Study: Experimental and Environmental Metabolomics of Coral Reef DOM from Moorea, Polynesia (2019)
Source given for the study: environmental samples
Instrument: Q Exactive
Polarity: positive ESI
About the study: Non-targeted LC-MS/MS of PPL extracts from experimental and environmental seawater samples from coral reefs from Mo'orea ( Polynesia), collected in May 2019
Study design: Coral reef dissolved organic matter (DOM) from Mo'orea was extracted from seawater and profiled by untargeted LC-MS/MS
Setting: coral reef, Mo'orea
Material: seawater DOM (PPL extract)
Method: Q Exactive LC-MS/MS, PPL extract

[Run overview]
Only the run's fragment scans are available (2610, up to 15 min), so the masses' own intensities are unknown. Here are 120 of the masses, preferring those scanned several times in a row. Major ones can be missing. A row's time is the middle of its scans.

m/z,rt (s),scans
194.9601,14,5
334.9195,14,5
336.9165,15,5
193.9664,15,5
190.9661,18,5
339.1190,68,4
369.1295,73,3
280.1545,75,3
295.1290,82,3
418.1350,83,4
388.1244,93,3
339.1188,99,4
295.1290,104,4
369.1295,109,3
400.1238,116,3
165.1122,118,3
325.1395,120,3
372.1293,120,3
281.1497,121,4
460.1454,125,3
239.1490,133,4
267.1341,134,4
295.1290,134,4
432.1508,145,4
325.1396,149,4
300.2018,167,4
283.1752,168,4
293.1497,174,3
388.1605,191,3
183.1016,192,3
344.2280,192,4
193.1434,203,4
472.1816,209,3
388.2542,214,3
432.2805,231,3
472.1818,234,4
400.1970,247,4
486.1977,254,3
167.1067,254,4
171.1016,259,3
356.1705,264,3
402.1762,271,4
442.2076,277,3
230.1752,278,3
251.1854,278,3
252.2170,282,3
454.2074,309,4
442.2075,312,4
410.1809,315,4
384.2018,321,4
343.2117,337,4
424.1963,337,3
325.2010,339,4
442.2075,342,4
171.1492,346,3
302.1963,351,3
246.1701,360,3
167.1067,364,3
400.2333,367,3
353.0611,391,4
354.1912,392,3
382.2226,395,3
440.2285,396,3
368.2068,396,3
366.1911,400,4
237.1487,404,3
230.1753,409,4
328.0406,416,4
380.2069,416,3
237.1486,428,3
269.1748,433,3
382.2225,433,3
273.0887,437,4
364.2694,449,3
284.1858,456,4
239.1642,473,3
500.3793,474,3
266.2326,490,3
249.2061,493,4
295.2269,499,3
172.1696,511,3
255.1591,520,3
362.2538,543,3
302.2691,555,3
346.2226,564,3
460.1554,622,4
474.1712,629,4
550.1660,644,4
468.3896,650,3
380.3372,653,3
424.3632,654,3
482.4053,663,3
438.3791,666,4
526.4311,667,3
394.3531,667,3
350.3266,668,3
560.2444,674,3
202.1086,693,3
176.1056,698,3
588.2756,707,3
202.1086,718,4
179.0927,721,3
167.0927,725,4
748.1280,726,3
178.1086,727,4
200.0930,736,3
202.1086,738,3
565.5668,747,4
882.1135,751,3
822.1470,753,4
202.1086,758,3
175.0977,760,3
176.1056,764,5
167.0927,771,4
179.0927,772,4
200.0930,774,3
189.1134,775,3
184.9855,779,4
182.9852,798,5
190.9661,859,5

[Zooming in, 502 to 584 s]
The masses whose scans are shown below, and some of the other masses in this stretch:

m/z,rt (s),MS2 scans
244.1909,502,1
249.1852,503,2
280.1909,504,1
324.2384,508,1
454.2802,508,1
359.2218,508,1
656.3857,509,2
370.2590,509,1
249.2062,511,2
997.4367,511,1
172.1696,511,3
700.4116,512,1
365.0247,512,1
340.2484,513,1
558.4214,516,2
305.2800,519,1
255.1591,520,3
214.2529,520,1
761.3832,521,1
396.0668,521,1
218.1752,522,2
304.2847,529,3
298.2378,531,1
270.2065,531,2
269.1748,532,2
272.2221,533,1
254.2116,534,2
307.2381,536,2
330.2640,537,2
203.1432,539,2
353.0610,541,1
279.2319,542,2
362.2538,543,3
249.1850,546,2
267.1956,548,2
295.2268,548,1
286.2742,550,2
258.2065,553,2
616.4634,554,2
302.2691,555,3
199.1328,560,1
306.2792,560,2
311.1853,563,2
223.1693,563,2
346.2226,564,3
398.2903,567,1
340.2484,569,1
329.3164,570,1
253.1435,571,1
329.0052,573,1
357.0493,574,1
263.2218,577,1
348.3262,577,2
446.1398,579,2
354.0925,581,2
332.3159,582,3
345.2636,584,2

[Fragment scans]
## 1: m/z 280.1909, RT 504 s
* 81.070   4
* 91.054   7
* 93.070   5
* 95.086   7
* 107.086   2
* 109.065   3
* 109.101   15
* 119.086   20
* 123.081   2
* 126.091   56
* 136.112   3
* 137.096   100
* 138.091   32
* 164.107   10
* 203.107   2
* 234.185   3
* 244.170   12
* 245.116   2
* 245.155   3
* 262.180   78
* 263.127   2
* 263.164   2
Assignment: The ion is C16H26NO3+. Confidence 0.99.
Fragment ions:
- 262.180 = C16H24NO2+ (loss of H2O)
- 244.170 = C16H22NO+ (loss of 2 H2O)
- 164.107 = C10H14NO+
- 138.091 = C8H12NO+
- 137.096 = C9H13O+
- 126.091 = C7H12NO+
- 119.086 = C9H11+
- 109.101 = C8H13+
- 95.086 = C7H11+
- 93.070 = C7H9+
- 91.054 = C7H7+

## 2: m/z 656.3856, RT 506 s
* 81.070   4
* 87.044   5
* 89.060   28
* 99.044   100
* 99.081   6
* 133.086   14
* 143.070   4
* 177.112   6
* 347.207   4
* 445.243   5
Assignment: Ion C30H58NO14+, likely [M+NH4]+ of C30H54O14; structure open. Confidence 0.98.
Fragment ions:
- 177.112 = C8H17O4+
- 133.086 = C6H13O3+
- 99.081 = C6H11O+
- 99.044 = C5H7O2+
- 89.060 = C4H9O2+
- 87.044 = C4H7O2+
- 81.070 = C6H9+

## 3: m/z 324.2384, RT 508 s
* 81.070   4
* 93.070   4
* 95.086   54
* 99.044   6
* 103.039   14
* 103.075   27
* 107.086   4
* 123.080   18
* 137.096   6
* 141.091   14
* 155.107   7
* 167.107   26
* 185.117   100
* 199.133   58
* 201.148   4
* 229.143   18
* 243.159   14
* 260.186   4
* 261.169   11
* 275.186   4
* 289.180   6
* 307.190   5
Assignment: Ion C15H34NO6+, likely [M+NH4]+ of C15H30O6; structure open. Confidence 0.90.
Fragment ions:
- 275.186 = C14H27O5+
- 261.169 = C13H25O5+
- 260.186 = C13H26NO4+
- 243.159 = C13H23O4+
- 229.143 = C12H21O4+
- 167.107 = C10H15O2+
- 155.107 = C9H15O2+
- 141.091 = C8H13O2+
- 137.096 = C9H13O+
- 123.080 = C8H11O+
- 103.075 = C5H11O2+
- 103.039 = C4H7O3+
- 99.044 = C5H7O2+
- 95.086 = C7H11+

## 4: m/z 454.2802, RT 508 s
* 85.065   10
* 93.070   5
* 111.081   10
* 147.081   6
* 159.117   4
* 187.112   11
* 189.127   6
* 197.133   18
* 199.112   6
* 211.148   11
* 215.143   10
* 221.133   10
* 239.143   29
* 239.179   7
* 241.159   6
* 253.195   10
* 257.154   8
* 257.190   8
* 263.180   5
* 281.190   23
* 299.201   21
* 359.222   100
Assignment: Ion C24H40NO7+, likely [M+NH4]+ of C24H36O7; structure open. Confidence 0.99.
Fragment ions:
- 359.222 = C22H31O4+
- 257.190 = C18H25O+
- 241.159 = C17H21O+
- 239.179 = C18H23+
- 239.143 = C17H19O+
- 221.133 = C17H17+
- 215.143 = C15H19O+
- 211.148 = C16H19+
- 199.112 = C14H15O+
- 197.133 = C15H17+
- 189.127 = C13H17O+
- 187.112 = C13H15O+
- 159.117 = C12H15+
- 147.081 = C10H11O+
- 111.081 = C7H11O+
- 93.070 = C7H9+
- 85.065 = C5H9O+

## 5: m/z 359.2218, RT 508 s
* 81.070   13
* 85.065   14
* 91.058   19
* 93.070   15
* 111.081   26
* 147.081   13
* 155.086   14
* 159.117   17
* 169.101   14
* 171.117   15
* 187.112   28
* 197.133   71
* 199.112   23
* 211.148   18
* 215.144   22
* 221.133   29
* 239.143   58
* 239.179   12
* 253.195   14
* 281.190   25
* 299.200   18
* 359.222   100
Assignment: The ion is C22H31O4+. Confidence 1.00.
Fragment ions:
- 359.222 = C22H31O4+ precursor
- 299.200 = C20H27O2+ (loss of C2H4O2)
- 281.190 = C20H25O+ (loss of C2H6O3)
- 253.195 = C19H25+
- 239.179 = C18H23+
- 239.143 = C17H19O+
- 215.144 = C15H19O+
- 211.148 = C16H19+
- 199.112 = C14H15O+
- 197.133 = C15H17+
- 187.112 = C13H15O+
- 171.117 = C13H15+
- 169.101 = C13H13+
- 159.117 = C12H15+
- 155.086 = C12H11+
- 147.081 = C10H11O+
- 111.081 = C7H11O+
- 93.070 = C7H9+
- 85.065 = C5H9O+
- 81.070 = C6H9+

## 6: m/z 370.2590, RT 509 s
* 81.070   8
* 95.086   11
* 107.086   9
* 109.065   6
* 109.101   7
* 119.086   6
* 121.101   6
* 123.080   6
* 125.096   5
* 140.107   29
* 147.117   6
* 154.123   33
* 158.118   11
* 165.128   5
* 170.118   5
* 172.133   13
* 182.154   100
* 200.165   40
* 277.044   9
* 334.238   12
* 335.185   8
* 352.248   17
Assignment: Ion C20H36NO5+, likely [M+H]+ of C20H35NO5; structure open. Confidence 0.86.
Fragment ions:
- 352.248 = C20H34NO4+ (loss of H2O)
- 334.238 = C20H32NO3+ (loss of 2 H2O)
- 200.165 = C11H22NO2+
- 182.154 = C11H20NO+
- 172.133 = C9H18NO2+
- 170.118 = C9H16NO2+
- 165.128 = C11H17O+
- 158.118 = C8H16NO2+
- 154.123 = C9H16NO+
- 147.117 = C11H15+
- 140.107 = C8H14NO+
- 125.096 = C8H13O+
- 123.080 = C8H11O+
- 121.101 = C9H13+
- 119.086 = C9H11+
- 109.101 = C8H13+
- 109.065 = C7H9O+
- 107.086 = C8H11+
- 95.086 = C7H11+
- 81.070 = C6H9+

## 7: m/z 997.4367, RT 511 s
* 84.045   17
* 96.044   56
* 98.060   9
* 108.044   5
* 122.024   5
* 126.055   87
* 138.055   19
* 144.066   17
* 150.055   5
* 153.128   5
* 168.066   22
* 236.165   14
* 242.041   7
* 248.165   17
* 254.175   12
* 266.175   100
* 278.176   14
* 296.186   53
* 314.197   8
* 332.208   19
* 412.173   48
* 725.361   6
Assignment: Low-mass fragments fit 168.066 C8H10NO3+, 153.128 C10H17O+, 144.066 C6H10NO3+, 138.055 C7H8NO2+, 126.055 C6H8NO2+, 108.044 C6H6NO+, 98.060 C5H8NO+, 96.044 C5H6NO+, 84.045 C4H6NO+.

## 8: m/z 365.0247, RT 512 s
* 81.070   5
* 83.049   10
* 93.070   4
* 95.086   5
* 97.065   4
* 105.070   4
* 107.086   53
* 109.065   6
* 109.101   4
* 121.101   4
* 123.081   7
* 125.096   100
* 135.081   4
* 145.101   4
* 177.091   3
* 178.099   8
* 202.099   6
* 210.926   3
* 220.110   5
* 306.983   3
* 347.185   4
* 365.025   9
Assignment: Ranked ion formulas (unconfirmed): C14H14BrN4O3+ 0.37; C17H14ClO5S+ 0.22. Low-mass fragments fit 125.096 C8H13O+, 123.081 C8H11O+, 109.065 C7H9O+, 107.086 C8H11+, 83.049 C5H7O+.

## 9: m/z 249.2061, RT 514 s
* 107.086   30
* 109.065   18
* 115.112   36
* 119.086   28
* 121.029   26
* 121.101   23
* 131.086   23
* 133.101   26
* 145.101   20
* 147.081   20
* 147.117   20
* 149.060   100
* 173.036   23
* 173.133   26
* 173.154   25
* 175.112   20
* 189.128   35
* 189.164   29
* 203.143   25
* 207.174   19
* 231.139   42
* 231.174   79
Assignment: Ion C13H29O4+, likely [M+H]+ of C13H28O4; structure open.

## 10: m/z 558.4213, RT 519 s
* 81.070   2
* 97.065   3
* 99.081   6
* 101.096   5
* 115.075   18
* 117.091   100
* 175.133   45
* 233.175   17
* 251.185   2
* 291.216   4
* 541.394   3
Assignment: Tentatively PPG (9), CC(O)COC(C)COC(C)COC(C)COC(C)COC(C)COC(C)COC(C)COC(C)CO (C27H56O10, [M+NH4]+). Confidence 0.67. Likely class: Organooxygen compounds.
Fragment ions:
- 291.216 = C15H31O5+
- 233.175 = C12H25O4+
- 175.133 = C9H19O3+
- 117.091 = C6H13O2+
- 115.075 = C6H11O2+
- 101.096 = C6H13O+
- 99.081 = C6H11O+
Chance of each structure for C27H56O10 [M+NH4]+:
- PPG (9), CC(O)COC(C)COC(C)COC(C)COC(C)COC(C)COC(C)COC(C)COC(C)CO: 0.67
- other: 0.33

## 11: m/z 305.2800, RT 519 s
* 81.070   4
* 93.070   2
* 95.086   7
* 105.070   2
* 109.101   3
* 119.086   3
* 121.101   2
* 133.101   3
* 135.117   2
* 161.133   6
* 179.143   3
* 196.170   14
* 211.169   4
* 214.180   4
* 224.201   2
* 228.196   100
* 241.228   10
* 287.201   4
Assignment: Ranked ion formulas (unconfirmed): C16H37N2O3+ 0.19. Low-mass fragments fit 95.086 C7H11+.

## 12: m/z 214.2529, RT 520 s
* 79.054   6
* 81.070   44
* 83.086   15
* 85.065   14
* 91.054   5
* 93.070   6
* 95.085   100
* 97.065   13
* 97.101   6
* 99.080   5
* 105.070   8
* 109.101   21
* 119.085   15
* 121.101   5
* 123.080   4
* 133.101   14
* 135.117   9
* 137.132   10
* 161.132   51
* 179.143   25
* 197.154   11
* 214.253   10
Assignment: Best ion formula, uncertain: C14H32N+.

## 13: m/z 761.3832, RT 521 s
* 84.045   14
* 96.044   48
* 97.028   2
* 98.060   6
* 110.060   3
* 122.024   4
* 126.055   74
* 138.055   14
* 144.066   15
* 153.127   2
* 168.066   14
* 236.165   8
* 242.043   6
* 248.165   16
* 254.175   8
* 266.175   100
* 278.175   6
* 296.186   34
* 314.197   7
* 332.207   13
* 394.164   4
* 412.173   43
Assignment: Low-mass fragments fit 168.066 C8H10NO3+, 144.066 C6H10NO3+, 138.055 C7H8NO2+, 126.055 C6H8NO2+, 98.060 C5H8NO+, 96.044 C5H6NO+, 84.045 C4H6NO+.

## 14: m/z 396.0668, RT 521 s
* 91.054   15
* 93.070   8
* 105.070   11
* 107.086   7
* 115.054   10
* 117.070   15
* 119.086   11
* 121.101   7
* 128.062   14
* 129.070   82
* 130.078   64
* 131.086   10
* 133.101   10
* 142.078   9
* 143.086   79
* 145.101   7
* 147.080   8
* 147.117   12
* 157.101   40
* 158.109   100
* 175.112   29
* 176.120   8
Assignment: Ranked ion formulas (unconfirmed): C18H19ClNO5S+ 0.15; C11H20NNaO11P+ 0.09. Low-mass fragments fit 157.101 C12H13+, 147.117 C11H15+, 145.101 C11H13+, 143.086 C11H11+, 133.101 C10H13+, 131.086 C10H11+, 129.070 C10H9+, 121.101 C9H13+, 119.086 C9H11+, 117.070 C9H9+, 115.054 C9H7+, 107.086 C8H11+, 105.070 C8H9+, 93.070 C7H9+, 91.054 C7H7+.

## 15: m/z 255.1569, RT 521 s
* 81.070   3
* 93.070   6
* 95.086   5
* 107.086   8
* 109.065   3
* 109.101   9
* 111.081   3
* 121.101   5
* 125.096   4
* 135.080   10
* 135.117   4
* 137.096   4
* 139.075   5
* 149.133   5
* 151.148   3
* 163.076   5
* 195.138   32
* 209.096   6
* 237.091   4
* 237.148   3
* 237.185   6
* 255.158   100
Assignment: Ion C12H24NaO4+, likely [M+Na]+ of C12H24O4; structure open. Confidence 0.74.
Fragment ions:
- 255.158 = C12H24NaO4+ precursor
- 195.138 = C12H19O2+
- 151.148 = C11H19+
- 149.133 = C11H17+
- 139.075 = C8H11O2+
- 137.096 = C9H13O+
- 135.117 = C10H15+
- 135.080 = C9H11O+
- 125.096 = C8H13O+
- 121.101 = C9H13+
- 111.081 = C7H11O+
- 109.101 = C8H13+
- 109.065 = C7H9O+
- 107.086 = C8H11+
- 95.086 = C7H11+
- 93.070 = C7H9+
- 81.070 = C6H9+

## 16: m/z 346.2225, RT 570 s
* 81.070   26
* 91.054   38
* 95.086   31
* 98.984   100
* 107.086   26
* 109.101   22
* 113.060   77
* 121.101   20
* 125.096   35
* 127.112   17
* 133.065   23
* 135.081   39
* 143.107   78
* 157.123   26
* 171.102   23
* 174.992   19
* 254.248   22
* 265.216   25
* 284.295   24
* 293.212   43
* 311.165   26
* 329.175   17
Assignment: The ion is C17H32NO6+. A better scan would help confirm this. Confidence 0.95.
Fragment ions:
- 171.102 = C9H15O3+
- 157.123 = C9H17O2+
- 143.107 = C8H15O2+
- 135.081 = C9H11O+
- 133.065 = C9H9O+
- 127.112 = C8H15O+
- 125.096 = C8H13O+
- 121.101 = C9H13+
- 113.060 = C6H9O2+
- 109.101 = C8H13+
- 107.086 = C8H11+
- 95.086 = C7H11+
- 91.054 = C7H7+
- 81.070 = C6H9+

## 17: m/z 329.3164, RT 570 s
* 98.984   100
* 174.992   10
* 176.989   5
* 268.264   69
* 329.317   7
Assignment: Ion C19H41N2O2+, likely [M+H]+ of C19H40N2O2; structure open. Much of the strong signal is not assigned to this ion.

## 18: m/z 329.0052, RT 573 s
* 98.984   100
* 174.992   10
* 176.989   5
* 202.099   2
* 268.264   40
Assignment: Best ion formula, uncertain: C9H19Cl3O4P+. The selected precursor is its M+2 isotope peak. Confidence 0.62.

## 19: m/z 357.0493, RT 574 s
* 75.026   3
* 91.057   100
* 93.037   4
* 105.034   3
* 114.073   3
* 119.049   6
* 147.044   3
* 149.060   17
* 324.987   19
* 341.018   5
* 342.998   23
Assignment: Ranked ion formulas (unconfirmed): C15H18ClN2O2S2+ 0.15.

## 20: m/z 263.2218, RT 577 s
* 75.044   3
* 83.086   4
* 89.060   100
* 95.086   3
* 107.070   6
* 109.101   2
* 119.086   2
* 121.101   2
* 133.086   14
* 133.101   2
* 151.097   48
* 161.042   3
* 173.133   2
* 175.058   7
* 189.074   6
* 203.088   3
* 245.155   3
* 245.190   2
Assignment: Tentatively 2-[2-(2-octoxyethoxy)ethoxy]ethanol, CCCCCCCCOCCOCCOCCO or a related isomer (C14H30O4, [M+H]+). Confidence 0.51. Likely class: Organooxygen compounds.
Fragment ions:
- 151.097 = C6H15O4+
- 107.070 = C4H11O3+
Chance of each structure for C14H30O4 [M+H]+:
- 2-[2-(2-octoxyethoxy)ethoxy]ethanol, CCCCCCCCOCCOCCOCCO: 0.14
- other: 0.86

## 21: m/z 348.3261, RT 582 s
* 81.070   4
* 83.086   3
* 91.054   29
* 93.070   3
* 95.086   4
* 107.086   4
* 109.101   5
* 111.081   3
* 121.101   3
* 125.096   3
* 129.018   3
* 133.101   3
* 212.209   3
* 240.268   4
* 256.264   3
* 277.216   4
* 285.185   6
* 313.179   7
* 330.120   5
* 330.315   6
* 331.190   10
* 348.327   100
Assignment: The ion is C23H42NO+. Confidence 0.92.
Fragment ions:
- 348.327 = C23H42NO+ precursor
- 330.315 = C23H40N+ (loss of H2O)
- 256.264 = C16H34NO+ (loss of C7H8)
- 240.268 = C16H34N+
- 133.101 = C10H13+
- 125.096 = C8H13O+
- 121.101 = C9H13+
- 111.081 = C7H11O+
- 109.101 = C8H13+
- 107.086 = C8H11+
- 95.086 = C7H11+
- 93.070 = C7H9+
- 91.054 = C7H7+
- 83.086 = C6H11+
- 81.070 = C6H9+

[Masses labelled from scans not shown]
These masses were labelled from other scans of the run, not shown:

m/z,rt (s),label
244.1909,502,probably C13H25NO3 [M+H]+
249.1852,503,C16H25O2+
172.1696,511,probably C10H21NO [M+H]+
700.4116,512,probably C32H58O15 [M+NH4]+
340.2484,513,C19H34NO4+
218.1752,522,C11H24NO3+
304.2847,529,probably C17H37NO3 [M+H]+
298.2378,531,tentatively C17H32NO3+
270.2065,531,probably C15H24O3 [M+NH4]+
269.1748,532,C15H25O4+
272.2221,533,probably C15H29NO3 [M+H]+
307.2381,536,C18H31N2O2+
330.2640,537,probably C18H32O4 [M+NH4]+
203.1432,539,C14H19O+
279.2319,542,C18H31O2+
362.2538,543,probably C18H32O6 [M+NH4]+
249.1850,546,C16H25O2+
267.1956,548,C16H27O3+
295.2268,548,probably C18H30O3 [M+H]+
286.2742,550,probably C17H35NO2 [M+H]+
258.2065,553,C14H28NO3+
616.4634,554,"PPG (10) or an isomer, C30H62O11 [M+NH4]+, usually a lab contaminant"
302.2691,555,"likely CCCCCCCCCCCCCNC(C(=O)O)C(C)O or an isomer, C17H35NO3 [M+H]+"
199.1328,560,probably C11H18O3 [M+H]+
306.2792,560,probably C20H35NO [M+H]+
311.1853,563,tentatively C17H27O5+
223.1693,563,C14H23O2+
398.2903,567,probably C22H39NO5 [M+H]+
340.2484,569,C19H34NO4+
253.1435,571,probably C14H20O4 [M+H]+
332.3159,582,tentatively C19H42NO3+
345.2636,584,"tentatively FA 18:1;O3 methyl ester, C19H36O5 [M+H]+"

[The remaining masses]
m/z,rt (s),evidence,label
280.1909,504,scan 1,C16H26NO3+
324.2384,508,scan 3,probably C15H30O6 [M+NH4]+
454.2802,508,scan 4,probably C24H36O7 [M+NH4]+
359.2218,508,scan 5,C22H31O4+
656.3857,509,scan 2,probably C30H54O14 [M+NH4]+
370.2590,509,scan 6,probably C20H35NO5 [M+H]+
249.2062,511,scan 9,probably C13H28O4 [M+H]+
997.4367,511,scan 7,unassigned
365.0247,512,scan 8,unassigned
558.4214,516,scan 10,"tentatively PPG (9), C27H56O10 [M+NH4]+, usually a lab contaminant"
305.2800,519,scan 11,unassigned
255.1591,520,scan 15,probably C12H24O4 [M+Na]+
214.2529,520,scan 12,tentatively C14H32N+
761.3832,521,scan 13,unassigned
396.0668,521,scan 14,unassigned
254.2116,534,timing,probably [M+H-H2O]+ of the molecule that gives 272.2221 (C15H29NO3)
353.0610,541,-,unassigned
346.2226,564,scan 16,probably C17H32NO6+
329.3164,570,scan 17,probably C19H40N2O2 [M+H]+ (the spectrum may be mixed)
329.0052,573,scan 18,perhaps an isotope peak of C9H19Cl3O4P+
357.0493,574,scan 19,unassigned
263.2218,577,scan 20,"tentatively 2-[2-(2-octoxyethoxy)ethoxy]ethanol or an isomer, C14H30O4 [M+H]+, usually a lab contaminant"
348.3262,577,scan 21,C23H42NO+
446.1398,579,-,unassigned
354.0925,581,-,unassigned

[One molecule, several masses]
- At 533 s, 2 masses probably come from one molecule, C15H29NO3: 272.2221 [M+H]+ and 254.2116 [M+H-H2O]+.